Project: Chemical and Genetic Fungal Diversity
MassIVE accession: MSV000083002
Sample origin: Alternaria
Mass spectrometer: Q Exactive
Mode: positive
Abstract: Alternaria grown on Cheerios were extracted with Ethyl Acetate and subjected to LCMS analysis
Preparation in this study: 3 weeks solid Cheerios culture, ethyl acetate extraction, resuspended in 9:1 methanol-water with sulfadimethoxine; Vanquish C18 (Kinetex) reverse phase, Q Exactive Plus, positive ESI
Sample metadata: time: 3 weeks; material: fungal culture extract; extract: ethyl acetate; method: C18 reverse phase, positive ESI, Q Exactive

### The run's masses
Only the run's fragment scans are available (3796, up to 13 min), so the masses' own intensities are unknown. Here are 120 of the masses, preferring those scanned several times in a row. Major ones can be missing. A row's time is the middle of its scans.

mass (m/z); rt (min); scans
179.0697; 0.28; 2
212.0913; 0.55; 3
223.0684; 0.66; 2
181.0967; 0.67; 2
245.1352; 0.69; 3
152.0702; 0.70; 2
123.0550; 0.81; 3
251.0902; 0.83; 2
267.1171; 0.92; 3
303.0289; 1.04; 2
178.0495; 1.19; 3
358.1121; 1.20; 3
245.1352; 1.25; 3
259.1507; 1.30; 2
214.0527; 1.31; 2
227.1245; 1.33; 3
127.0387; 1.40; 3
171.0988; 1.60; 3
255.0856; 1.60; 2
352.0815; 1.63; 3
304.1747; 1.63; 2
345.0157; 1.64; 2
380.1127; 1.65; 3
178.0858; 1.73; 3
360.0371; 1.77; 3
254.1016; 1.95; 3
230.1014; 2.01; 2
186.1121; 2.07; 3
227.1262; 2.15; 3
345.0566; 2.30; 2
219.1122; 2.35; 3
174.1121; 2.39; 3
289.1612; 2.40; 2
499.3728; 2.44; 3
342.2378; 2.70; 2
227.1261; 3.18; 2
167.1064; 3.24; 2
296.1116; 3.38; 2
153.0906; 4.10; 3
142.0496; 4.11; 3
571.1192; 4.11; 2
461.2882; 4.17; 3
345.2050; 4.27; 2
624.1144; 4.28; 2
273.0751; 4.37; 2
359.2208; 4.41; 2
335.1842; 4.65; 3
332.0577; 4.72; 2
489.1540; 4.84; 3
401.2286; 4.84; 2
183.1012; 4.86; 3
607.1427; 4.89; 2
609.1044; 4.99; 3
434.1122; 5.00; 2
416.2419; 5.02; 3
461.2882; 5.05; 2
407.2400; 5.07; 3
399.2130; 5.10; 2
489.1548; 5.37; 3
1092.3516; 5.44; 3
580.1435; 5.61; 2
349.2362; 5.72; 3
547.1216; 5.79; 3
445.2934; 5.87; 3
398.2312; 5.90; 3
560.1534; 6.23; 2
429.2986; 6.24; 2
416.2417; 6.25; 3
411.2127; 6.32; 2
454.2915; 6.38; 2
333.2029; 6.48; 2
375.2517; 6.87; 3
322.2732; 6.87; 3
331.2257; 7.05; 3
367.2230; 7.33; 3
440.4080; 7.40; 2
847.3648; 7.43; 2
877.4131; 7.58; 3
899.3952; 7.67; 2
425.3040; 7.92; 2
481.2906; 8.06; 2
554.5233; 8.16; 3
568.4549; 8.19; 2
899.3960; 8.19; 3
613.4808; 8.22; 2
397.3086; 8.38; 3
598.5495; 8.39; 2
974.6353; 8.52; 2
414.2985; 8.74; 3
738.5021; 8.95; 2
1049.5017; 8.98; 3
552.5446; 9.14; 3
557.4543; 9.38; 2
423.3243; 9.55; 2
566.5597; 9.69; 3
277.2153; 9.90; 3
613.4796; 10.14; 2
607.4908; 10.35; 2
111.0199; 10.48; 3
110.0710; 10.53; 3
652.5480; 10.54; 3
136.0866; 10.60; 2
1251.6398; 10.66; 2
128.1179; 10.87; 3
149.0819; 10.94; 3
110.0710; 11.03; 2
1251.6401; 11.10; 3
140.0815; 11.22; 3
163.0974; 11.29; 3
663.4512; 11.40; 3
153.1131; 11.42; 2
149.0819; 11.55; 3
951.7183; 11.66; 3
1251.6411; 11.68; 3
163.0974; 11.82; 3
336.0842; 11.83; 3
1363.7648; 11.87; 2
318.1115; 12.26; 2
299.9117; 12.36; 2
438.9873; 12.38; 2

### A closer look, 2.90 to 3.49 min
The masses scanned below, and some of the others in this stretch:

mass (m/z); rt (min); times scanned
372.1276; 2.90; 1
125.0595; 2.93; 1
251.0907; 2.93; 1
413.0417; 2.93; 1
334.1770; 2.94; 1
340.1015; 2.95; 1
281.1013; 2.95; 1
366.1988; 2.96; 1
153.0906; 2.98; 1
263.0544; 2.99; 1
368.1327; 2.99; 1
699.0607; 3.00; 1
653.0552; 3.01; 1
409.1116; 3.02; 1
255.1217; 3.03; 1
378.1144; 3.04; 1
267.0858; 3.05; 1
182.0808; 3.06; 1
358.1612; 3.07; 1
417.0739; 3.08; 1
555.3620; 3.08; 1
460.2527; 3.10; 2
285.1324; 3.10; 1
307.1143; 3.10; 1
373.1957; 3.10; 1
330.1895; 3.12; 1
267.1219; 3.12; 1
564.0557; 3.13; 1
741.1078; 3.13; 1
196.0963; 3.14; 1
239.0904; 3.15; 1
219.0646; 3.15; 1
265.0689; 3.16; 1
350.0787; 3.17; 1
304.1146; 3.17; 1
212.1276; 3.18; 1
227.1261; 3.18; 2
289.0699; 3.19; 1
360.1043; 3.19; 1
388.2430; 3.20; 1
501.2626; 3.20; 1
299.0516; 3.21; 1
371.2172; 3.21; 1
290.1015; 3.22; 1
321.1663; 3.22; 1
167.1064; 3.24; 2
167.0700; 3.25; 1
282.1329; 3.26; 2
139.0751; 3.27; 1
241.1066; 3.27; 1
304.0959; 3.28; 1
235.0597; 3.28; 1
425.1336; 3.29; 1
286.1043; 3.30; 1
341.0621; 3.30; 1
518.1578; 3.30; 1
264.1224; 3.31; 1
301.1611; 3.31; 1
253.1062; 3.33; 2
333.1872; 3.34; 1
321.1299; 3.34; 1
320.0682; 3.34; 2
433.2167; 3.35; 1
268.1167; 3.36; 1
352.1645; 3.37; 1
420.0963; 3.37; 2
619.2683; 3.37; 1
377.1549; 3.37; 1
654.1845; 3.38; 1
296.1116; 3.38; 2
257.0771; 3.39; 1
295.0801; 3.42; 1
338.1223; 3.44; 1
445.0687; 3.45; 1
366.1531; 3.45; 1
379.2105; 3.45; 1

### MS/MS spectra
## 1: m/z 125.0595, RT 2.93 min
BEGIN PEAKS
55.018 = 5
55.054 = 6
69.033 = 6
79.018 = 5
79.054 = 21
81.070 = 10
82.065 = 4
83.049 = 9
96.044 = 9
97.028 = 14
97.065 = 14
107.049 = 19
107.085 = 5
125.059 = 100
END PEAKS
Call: Composition C7H9O2+; not identified further.
Peaks: m/z 55.018 C3H3O+ (C4H6O lost) | m/z 55.054 C4H7+ (C3H2O2 lost) | m/z 69.033 C4H5O+ (C3H4O lost) | m/z 79.018 C5H3O+ (C2H6O lost) | m/z 79.054 C6H7+ (CH2O2 lost) | m/z 81.070 C6H9+ (CO2 lost) | m/z 83.049 C5H7O+ (C2H2O lost) | m/z 97.028 C5H5O2+ (C2H4 lost) | m/z 97.065 C6H9O+ (CO lost) | m/z 107.049 C7H7O+ (H2O lost) | m/z 125.059 C7H9O2+ (precursor)

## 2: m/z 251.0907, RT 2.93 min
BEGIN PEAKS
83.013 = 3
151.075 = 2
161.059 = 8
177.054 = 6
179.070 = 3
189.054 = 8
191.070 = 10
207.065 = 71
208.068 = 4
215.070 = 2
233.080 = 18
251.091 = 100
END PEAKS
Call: Likely formula C13H14O5 ([M+H]+, ion C13H15O5+).
Peaks: m/z 161.059 C10H9O2+ (C3H6O3 lost) | m/z 177.054 C10H9O3+ (C3H6O2 lost) | m/z 179.070 C10H11O3+ (C3H4O2 lost) | m/z 189.054 C11H9O3+ (C2H6O2 lost) | m/z 191.070 C11H11O3+ (C2H4O2 lost) | m/z 207.065 C11H11O4+ (C2H4O lost) | m/z 233.080 C13H13O4+ (H2O lost) | m/z 251.091 C13H15O5+ (precursor)

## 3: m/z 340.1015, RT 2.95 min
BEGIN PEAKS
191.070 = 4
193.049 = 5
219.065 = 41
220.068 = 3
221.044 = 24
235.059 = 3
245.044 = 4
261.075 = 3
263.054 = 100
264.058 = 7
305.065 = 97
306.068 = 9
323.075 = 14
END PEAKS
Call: Composition C15H18NO8+; not identified further.
Peaks: m/z 191.070 C11H11O3+ | m/z 193.049 C10H9O4+ | m/z 219.065 C12H11O4+ | m/z 221.044 C11H9O5+ | m/z 263.054 C13H11O6+ (C2H7NO2 lost) | m/z 305.065 C15H13O7+ (H2O + NH3 lost) | m/z 323.075 C15H15O8+ (NH3 lost)

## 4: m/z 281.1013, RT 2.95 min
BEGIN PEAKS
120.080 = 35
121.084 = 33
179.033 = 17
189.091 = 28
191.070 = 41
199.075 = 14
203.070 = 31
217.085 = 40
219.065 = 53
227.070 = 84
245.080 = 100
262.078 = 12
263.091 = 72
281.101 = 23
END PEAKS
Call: C14H17O6+ fits the precursor's mass; [M+H]+ of C14H16O6. Structure not assigned.
Peaks: m/z 179.033 C9H7O4+ | m/z 189.091 C12H13O2+ (C2H4O4 lost) | m/z 191.070 C11H11O3+ (C3H6O3 lost) | m/z 199.075 C13H11O2+ | m/z 203.070 C12H11O3+ (C2H6O3 lost) | m/z 217.085 C13H13O3+ (CH2O2 + H2O lost) | m/z 219.065 C12H11O4+ (C2H6O2 lost) | m/z 227.070 C14H11O3+ (3 H2O lost) | m/z 245.080 C14H13O4+ (2 H2O lost) | m/z 263.091 C14H15O5+ (H2O lost) | m/z 281.101 C14H17O6+ (precursor)

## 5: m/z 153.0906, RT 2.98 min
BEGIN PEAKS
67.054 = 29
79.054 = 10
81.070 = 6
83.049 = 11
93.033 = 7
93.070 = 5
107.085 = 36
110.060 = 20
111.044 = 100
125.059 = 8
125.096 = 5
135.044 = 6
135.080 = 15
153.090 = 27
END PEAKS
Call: Composition C9H13O2+; not identified further.
Peaks: m/z 67.054 C5H7+ (C4H6O2 lost) | m/z 79.054 C6H7+ (C3H6O2 lost) | m/z 81.070 C6H9+ (C3H4O2 lost) | m/z 83.049 C5H7O+ (C4H6O lost) | m/z 93.033 C6H5O+ (C3H8O lost) | m/z 93.070 C7H9+ (C2H4O2 lost) | m/z 107.085 C8H11+ (CH2O2 lost) | m/z 111.044 C6H7O2+ (C3H6 lost) | m/z 125.059 C7H9O2+ (C2H4 lost) | m/z 125.096 C8H13O+ (CO lost) | m/z 135.080 C9H11O+ (H2O lost) | m/z 153.090 C9H13O2+ (precursor)

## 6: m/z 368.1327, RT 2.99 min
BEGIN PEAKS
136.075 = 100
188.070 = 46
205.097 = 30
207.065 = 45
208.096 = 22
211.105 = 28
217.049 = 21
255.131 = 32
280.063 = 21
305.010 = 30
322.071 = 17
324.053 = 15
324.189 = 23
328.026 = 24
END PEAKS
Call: Ion formula probably C17H22NO8+. A better scan would help confirm this.
Peaks: m/z 136.075 C8H10NO+ | m/z 188.070 C11H10NO2+ | m/z 207.065 C11H11O4+ | m/z 208.096 C11H14NO3+ | m/z 217.049 C12H9O4+

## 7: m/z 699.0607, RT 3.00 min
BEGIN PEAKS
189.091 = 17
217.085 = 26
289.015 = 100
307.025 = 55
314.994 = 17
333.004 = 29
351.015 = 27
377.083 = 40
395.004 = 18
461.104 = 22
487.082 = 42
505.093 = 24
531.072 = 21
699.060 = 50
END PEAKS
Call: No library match. Formula: undetermined.

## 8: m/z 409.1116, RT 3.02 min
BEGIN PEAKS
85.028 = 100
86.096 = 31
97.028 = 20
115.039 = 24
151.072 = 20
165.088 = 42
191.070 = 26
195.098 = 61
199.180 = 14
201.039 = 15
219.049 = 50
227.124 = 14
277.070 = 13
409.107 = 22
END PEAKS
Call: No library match. Formula: undetermined. Neutral losses: C5H8O4 to 277.070. Fragments with one fitting formula: 115.039 C5H7O3+, 97.028 C5H5O2+, 86.096 C5H12N+, 85.028 C4H5O2+.

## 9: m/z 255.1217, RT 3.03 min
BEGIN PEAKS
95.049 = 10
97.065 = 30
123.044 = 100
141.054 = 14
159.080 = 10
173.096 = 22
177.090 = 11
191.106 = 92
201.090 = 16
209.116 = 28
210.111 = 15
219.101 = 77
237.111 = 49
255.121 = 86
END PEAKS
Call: Likely formula C13H18O5 ([M+H]+, ion C13H19O5+).
Peaks: m/z 95.049 C6H7O+ | m/z 97.065 C6H9O+ | m/z 123.044 C7H7O2+ | m/z 141.054 C7H9O3+ | m/z 159.080 C11H11O+ | m/z 173.096 C12H13O+ | m/z 177.090 C11H13O2+ (C2H6O3 lost) | m/z 191.106 C12H15O2+ (CH2O2 + H2O lost) | m/z 201.090 C13H13O2+ (3 H2O lost) | m/z 209.116 C12H17O3+ (CH2O2 lost) | m/z 219.101 C13H15O3+ (2 H2O lost) | m/z 237.111 C13H17O4+ (H2O lost) | m/z 255.121 C13H19O5+ (precursor)

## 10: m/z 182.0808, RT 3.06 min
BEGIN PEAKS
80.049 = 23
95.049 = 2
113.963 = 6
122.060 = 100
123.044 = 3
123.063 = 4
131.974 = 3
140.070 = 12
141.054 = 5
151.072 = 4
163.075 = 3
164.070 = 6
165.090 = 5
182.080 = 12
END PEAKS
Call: Likely formula C9H11NO3 ([M+H]+, ion C9H12NO3+).
Peaks: m/z 80.049 C5H6N+ | m/z 122.060 C7H8NO+ (C2H4O2 lost) | m/z 140.070 C7H10NO2+ (C2H2O lost) | m/z 141.054 C7H9O3+ (C2H3N lost) | m/z 164.070 C9H10NO2+ (H2O lost) | m/z 182.080 C9H12NO3+ (precursor)

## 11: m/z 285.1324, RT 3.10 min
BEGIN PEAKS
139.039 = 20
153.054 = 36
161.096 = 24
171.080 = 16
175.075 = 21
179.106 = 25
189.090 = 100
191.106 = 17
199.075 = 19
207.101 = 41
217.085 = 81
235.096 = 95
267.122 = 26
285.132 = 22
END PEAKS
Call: Composition C14H21O6+; not identified further.
Peaks: m/z 139.039 C7H7O3+ | m/z 153.054 C8H9O3+ | m/z 161.096 C11H13O+ | m/z 171.080 C12H11O+ | m/z 175.075 C11H11O2+ | m/z 179.106 C11H15O2+ | m/z 189.090 C12H13O2+ | m/z 191.106 C12H15O2+ (C2H6O4 lost) | m/z 199.075 C13H11O2+ | m/z 207.101 C12H15O3+ (C2H6O3 lost) | m/z 217.085 C13H13O3+ | m/z 235.096 C13H15O4+ | m/z 267.122 C14H19O5+ (H2O lost) | m/z 285.132 C14H21O6+ (precursor)

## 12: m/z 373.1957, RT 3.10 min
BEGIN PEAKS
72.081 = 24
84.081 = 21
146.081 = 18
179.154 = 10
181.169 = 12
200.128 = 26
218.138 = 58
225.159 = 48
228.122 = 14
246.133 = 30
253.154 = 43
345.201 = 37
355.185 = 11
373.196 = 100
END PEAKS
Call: Likely formula C17H28N2O7 ([M+H]+, ion C17H29N2O7+).
Peaks: m/z 72.081 C4H10N+ | m/z 84.081 C5H10N+ | m/z 146.081 C6H12NO3+ | m/z 179.154 C11H19N2+ | m/z 181.169 C11H21N2+ | m/z 200.128 C10H18NO3+ | m/z 218.138 C10H20NO4+ | m/z 225.159 C12H21N2O2+ | m/z 228.122 C11H18NO4+ | m/z 246.133 C11H20NO5+ | m/z 253.154 C13H21N2O3+ | m/z 345.201 C16H29N2O6+ (CO lost) | m/z 355.185 C17H27N2O6+ (H2O lost) | m/z 373.196 C17H29N2O7+ (precursor)

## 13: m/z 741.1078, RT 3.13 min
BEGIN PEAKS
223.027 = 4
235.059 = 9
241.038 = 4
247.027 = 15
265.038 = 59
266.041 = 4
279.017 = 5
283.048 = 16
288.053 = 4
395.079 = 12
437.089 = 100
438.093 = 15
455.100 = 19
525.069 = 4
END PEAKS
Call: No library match. Ranked ion formulas (unconfirmed): C34H29O17S+ 0.33.

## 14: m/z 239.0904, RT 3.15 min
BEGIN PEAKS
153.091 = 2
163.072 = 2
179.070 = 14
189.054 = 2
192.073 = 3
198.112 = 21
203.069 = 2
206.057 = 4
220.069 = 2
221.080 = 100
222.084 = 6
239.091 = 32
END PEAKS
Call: Likely formula C12H14O5 ([M+H]+, ion C12H15O5+).
Peaks: m/z 179.070 C10H11O3+ (C2H4O2 lost) | m/z 221.080 C12H13O4+ (H2O lost) | m/z 239.091 C12H15O5+ (precursor)

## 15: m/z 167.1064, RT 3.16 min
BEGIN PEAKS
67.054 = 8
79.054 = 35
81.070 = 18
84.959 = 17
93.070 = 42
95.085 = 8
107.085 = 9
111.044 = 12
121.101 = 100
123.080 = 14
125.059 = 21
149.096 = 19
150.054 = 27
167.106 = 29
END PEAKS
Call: Composition C10H15O2+; not identified further.
Peaks: m/z 67.054 C5H7+ | m/z 79.054 C6H7+ (C4H8O2 lost) | m/z 81.070 C6H9+ (C4H6O2 lost) | m/z 93.070 C7H9+ (C3H6O2 lost) | m/z 95.085 C7H11+ (C3H4O2 lost) | m/z 107.085 C8H11+ (C2H4O2 lost) | m/z 111.044 C6H7O2+ (C4H8 lost) | m/z 121.101 C9H13+ (CH2O2 lost) | m/z 123.080 C8H11O+ (C2H4O lost) | m/z 125.059 C7H9O2+ (C3H6 lost) | m/z 149.096 C10H13O+ (H2O lost) | m/z 167.106 C10H15O2+ (precursor)

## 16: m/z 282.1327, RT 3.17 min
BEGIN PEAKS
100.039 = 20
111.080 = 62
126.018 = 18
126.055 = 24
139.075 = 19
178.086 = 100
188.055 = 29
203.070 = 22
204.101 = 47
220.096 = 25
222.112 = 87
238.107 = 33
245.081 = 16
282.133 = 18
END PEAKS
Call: Likely formula C14H19NO5 ([M+H]+, ion C14H20NO5+).
Peaks: m/z 100.039 C4H6NO2+ | m/z 111.080 C7H11O+ | m/z 126.018 C5H4NO3+ | m/z 126.055 C6H8NO2+ | m/z 139.075 C8H11O2+ | m/z 178.086 C10H12NO2+ | m/z 188.055 C7H10NO5+ (C7H10 lost) | m/z 203.070 C12H11O3+ | m/z 204.101 C12H14NO2+ (C2H6O3 lost) | m/z 220.096 C12H14NO3+ (C2H6O2 lost) | m/z 222.112 C12H16NO3+ (C2H4O2 lost) | m/z 238.107 C12H16NO4+ (C2H4O lost) | m/z 282.133 C14H20NO5+ (precursor)

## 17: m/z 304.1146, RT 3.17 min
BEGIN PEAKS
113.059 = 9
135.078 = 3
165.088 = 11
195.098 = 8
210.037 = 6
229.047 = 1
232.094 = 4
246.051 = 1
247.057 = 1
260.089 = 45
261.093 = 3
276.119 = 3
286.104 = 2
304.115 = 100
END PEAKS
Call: Likely formula C14H19NO5 ([M+Na]+, ion C14H19NNaO5+).
Peaks: m/z 113.059 C6H9O2+ | m/z 135.078 C7H12NaO+ | m/z 165.088 C8H14NaO2+ | m/z 195.098 C9H16NaO3+ | m/z 210.037 C7H9NNaO5+ (C7H10 lost) | m/z 232.094 C11H15NNaO3+ (C3H4O2 lost) | m/z 260.089 C12H15NNaO4+ (C2H4O lost) | m/z 276.119 C13H19NNaO4+ (CO lost) | m/z 304.115 C14H19NNaO5+ (precursor)

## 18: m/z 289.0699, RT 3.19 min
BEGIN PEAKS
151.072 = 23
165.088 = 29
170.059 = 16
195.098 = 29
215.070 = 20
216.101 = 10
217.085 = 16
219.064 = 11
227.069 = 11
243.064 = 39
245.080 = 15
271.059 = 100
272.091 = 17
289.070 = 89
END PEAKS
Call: Likely formula C15H12O6 ([M+H]+, ion C15H13O6+).
Ranked candidates for C15H12O6 [M+H]+: Dehydroaltenusin, COc1cc(O)c2c(c1)C1=CC(=O)C(O)=CC1(C)OC2=O, p=12% | COc1cc(O)c2c(c1)C1(C=C(O)C(=O)C=C1C)OC2=O, p=5% | Alterlactone, COc1cc(O)c2c(c1)-c1cc(O)c(O)cc1COC2=O, p=4% | other, p=79%
Peaks: m/z 215.070 C13H11O3+ (C2H2O3 lost) | m/z 217.085 C13H13O3+ (C2O3 lost) | m/z 219.064 C12H11O4+ (C3H2O2 lost) | m/z 227.069 C14H11O3+ (CH2O3 lost) | m/z 243.064 C14H11O4+ (CH2O2 lost) | m/z 245.080 C14H13O4+ (CO2 lost) | m/z 271.059 C15H11O5+ (H2O lost) | m/z 289.070 C15H13O6+ (precursor)

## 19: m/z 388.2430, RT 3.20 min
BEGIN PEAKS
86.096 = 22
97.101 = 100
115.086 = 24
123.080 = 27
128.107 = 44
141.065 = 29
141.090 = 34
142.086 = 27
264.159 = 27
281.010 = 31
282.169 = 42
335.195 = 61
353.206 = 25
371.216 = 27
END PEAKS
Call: Likely formula C18H30N2O6 ([M+NH4]+, ion C18H34N3O6+).
Peaks: m/z 86.096 C5H12N+ | m/z 97.101 C7H13+ | m/z 115.086 C5H11N2O+ | m/z 123.080 C8H11O+ | m/z 128.107 C7H14NO+ | m/z 141.065 C6H9N2O2+ | m/z 141.090 C8H13O2+ | m/z 142.086 C7H12NO2+ | m/z 264.159 C15H22NO3+ | m/z 282.169 C15H24NO4+ | m/z 335.195 C18H27N2O4+ (2 H2O + NH3 lost) | m/z 353.206 C18H29N2O5+ (H2O + NH3 lost) | m/z 371.216 C18H31N2O6+ (NH3 lost)

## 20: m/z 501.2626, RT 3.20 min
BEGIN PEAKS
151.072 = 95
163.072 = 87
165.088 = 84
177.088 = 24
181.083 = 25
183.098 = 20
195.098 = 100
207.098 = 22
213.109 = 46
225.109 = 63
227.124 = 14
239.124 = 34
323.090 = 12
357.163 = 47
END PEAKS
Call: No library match. Formula: undetermined.

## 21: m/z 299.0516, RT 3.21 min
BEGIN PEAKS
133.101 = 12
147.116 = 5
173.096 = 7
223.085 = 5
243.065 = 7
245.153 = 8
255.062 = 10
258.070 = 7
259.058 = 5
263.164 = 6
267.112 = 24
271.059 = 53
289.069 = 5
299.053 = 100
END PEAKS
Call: Ion formula probably C14H12NaO6+.

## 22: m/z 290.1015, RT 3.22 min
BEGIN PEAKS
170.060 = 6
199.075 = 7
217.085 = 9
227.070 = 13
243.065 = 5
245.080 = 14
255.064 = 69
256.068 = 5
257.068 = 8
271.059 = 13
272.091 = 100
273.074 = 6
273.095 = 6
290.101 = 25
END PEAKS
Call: Composition C15H16NO5+; not identified further.
Peaks: m/z 170.060 C11H8NO+ | m/z 199.075 C13H11O2+ (C2H5NO3 lost) | m/z 217.085 C13H13O3+ (C2H3NO2 lost) | m/z 227.070 C14H11O3+ (CH5NO2 lost) | m/z 243.065 C14H11O4+ (CH5NO lost) | m/z 245.080 C14H13O4+ (CH3NO lost) | m/z 255.064 C15H11O4+ (H2O + NH3 lost) | m/z 272.091 C15H14NO4+ (H2O lost) | m/z 290.101 C15H16NO5+ (precursor)

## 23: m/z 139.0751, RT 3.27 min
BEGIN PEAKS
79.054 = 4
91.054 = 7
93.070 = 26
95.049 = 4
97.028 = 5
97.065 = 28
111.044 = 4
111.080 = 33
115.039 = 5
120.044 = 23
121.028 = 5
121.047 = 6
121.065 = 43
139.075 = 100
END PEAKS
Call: Composition C8H11O2+; not identified further.
Peaks: m/z 79.054 C6H7+ (C2H4O2 lost) | m/z 91.054 C7H7+ (CH4O2 lost) | m/z 93.070 C7H9+ (CH2O2 lost) | m/z 95.049 C6H7O+ (C2H4O lost) | m/z 97.028 C5H5O2+ (C3H6 lost) | m/z 97.065 C6H9O+ (C2H2O lost) | m/z 111.044 C6H7O2+ (C2H4 lost) | m/z 111.080 C7H11O+ (CO lost) | m/z 121.065 C8H9O+ (H2O lost) | m/z 139.075 C8H11O2+ (precursor)

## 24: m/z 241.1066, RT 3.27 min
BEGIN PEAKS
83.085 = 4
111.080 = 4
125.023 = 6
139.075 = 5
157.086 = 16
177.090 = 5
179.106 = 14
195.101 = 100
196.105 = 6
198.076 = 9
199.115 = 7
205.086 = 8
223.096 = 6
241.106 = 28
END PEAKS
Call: Likely formula C12H16O5 ([M+H]+, ion C12H17O5+).
Peaks: m/z 111.080 C7H11O+ | m/z 125.023 C6H5O3+ | m/z 139.075 C8H11O2+ | m/z 157.086 C8H13O3+ (C4H4O2 lost) | m/z 177.090 C11H13O2+ (CH2O2 + H2O lost) | m/z 179.106 C11H15O2+ (CH2O3 lost) | m/z 195.101 C11H15O3+ (CH2O2 lost) | m/z 205.086 C12H13O3+ (2 H2O lost) | m/z 223.096 C12H15O4+ (H2O lost) | m/z 241.106 C12H17O5+ (precursor)

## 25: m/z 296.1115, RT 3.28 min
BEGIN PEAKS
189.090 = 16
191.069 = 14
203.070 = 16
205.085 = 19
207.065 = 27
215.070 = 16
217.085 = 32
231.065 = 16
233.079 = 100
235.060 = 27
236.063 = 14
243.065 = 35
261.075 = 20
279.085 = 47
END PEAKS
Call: Likely formula C14H14O6 ([M+NH4]+, ion C14H18NO6+).
Peaks: m/z 189.090 C12H13O2+ | m/z 191.069 C11H11O3+ | m/z 203.070 C12H11O3+ (C2H7NO3 lost) | m/z 205.085 C12H13O3+ (C2H5NO3 lost) | m/z 207.065 C11H11O4+ (C3H7NO2 lost) | m/z 215.070 C13H11O3+ | m/z 217.085 C13H13O3+ (CH5NO3 lost) | m/z 231.065 C13H11O4+ | m/z 233.079 C13H13O4+ (CH5NO2 lost) | m/z 235.060 C12H11O5+ (C2H7NO lost) | m/z 243.065 C14H11O4+ (2 H2O + NH3 lost) | m/z 261.075 C14H13O5+ (H2O + NH3 lost) | m/z 279.085 C14H15O6+ (NH3 lost)

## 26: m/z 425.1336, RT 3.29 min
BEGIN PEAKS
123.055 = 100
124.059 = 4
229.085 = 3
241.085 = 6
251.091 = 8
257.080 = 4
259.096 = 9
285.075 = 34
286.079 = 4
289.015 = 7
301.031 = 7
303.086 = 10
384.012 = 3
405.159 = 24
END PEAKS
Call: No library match. Ranked ion formulas (unconfirmed): C22H21N2O7+ 0.17. Fragments with one fitting formula: 123.055 C6H7N2O+.

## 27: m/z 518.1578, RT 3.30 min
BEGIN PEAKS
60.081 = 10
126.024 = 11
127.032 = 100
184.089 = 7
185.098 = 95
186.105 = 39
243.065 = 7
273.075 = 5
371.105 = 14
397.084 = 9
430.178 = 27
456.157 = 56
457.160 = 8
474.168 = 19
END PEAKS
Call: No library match. Ranked ion formulas (unconfirmed): C24H28N3O8S+ 0.28. Neutral losses: CO2 to 474.168. Fragments with one fitting formula: 60.081 C3H10N+.

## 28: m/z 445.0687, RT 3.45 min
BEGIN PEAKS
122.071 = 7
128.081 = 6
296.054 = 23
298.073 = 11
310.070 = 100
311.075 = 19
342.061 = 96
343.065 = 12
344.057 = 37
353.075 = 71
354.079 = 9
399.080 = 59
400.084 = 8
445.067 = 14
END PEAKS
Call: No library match. Ranked ion formulas (unconfirmed): C20H17N2O8S+ 0.70. The first would be C20H16N2O8S as [M+H]+. If C20H17N2O8S+: assigned ions: 399.080 C19H15N2O8+, 353.075 C18H13N2O6+, 344.057 C17H14NO5S+, 342.061 C17H12NO7+, 310.070 C17H12NO5+, 296.054 C16H10NO5+.

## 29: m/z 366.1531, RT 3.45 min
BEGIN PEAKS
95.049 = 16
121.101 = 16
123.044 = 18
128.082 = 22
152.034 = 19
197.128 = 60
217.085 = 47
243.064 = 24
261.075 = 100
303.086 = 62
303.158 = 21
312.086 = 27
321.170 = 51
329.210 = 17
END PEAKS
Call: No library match. Formula: undetermined. Fragments with one fitting formula: 128.082 C5H10N3O+, 123.044 C7H7O2+, 121.101 C9H13+, 95.049 C6H7O+.

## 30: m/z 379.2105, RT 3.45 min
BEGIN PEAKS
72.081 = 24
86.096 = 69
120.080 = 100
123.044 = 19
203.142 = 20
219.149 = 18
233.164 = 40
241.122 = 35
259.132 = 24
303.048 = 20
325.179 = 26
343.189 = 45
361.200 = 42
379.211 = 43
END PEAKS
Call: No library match. Formula: undetermined. Neutral losses: H2O to 361.200, 2 H2O to 343.189, 3 H2O to 325.179. Fragments with one fitting formula: 123.044 C7H7O2+, 120.080 C8H10N+, 86.096 C5H12N+, 72.081 C4H10N+.

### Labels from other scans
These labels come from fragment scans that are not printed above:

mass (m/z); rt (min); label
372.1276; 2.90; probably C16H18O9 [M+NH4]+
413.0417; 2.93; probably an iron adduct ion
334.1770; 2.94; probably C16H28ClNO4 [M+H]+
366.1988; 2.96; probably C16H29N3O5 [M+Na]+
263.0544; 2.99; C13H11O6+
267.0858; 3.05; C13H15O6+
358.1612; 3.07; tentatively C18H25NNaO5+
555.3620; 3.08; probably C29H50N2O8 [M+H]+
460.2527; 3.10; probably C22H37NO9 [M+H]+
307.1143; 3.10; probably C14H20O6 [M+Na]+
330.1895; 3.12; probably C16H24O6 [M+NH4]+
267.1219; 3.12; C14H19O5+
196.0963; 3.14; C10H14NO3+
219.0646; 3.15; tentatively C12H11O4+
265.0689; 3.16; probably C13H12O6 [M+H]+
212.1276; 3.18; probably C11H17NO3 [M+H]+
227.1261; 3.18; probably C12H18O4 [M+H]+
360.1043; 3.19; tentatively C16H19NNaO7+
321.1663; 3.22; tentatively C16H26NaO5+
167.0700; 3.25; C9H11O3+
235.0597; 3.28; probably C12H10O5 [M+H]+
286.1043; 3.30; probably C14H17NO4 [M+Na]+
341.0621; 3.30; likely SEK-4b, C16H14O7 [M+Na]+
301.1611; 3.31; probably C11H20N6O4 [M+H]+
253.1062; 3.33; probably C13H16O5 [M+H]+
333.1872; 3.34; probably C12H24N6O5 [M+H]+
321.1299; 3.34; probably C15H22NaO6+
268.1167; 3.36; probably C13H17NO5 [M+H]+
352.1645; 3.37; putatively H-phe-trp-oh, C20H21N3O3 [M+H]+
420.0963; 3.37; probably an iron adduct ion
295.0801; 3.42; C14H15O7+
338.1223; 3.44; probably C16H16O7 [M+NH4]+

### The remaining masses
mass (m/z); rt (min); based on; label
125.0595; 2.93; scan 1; C7H9O2+
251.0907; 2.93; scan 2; probably C13H14O5 [M+H]+
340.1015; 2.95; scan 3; C15H18NO8+
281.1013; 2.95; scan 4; probably C14H16O6 [M+H]+
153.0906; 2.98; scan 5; C9H13O2+
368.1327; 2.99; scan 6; tentatively C17H22NO8+
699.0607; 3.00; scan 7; not assigned
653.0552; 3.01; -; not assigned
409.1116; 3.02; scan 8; not assigned
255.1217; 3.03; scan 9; probably C13H18O5 [M+H]+
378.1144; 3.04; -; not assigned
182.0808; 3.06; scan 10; probably C9H11NO3 [M+H]+
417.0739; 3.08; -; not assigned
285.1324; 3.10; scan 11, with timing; probably [M+H]+ of the molecule that gives 307.1143 (C14H20O6)
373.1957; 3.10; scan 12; probably C17H28N2O7 [M+H]+
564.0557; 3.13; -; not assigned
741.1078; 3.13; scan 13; not assigned
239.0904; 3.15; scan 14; probably C12H14O5 [M+H]+
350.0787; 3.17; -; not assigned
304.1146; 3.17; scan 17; probably C14H19NO5 [M+Na]+
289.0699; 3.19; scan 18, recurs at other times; probably C15H12O6 [M+H]+ (perhaps background, or a peak's tail)
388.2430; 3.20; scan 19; probably C18H30N2O6 [M+NH4]+
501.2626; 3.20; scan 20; not assigned
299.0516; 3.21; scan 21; tentatively C14H12NaO6+
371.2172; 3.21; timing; probably [M+H]+ of the molecule that gives 388.2430 (C18H30N2O6)
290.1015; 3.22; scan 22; C15H16NO5+
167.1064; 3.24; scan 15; C10H15O2+
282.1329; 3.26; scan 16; probably C14H19NO5 [M+H]+
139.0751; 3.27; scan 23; C8H11O2+
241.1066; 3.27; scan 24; probably C12H16O5 [M+H]+
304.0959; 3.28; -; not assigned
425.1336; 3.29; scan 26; not assigned
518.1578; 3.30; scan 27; not assigned
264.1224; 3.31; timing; probably [M+H-H2O]+ of the molecule that gives 282.1329 (C14H19NO5)
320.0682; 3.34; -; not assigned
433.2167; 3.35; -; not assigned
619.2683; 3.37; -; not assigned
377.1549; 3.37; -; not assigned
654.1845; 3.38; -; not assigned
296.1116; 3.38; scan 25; probably C14H14O6 [M+NH4]+
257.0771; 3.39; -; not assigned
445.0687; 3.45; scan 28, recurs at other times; not assigned (perhaps background, or a peak's tail)
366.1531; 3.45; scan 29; not assigned
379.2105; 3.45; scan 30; not assigned

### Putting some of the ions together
- At 3.10 min, 2 masses probably come from one molecule, C14H20O6: 307.1143 [M+Na]+ and 285.1324 [M+H]+.
- At 3.20 min, 2 masses probably come from one molecule, C18H30N2O6: 388.2430 [M+NH4]+ and 371.2172 [M+H]+.
- At 3.26 min, 2 masses probably come from one molecule, C14H19NO5: 282.1329 [M+H]+ and 264.1224 [M+H-H2O]+.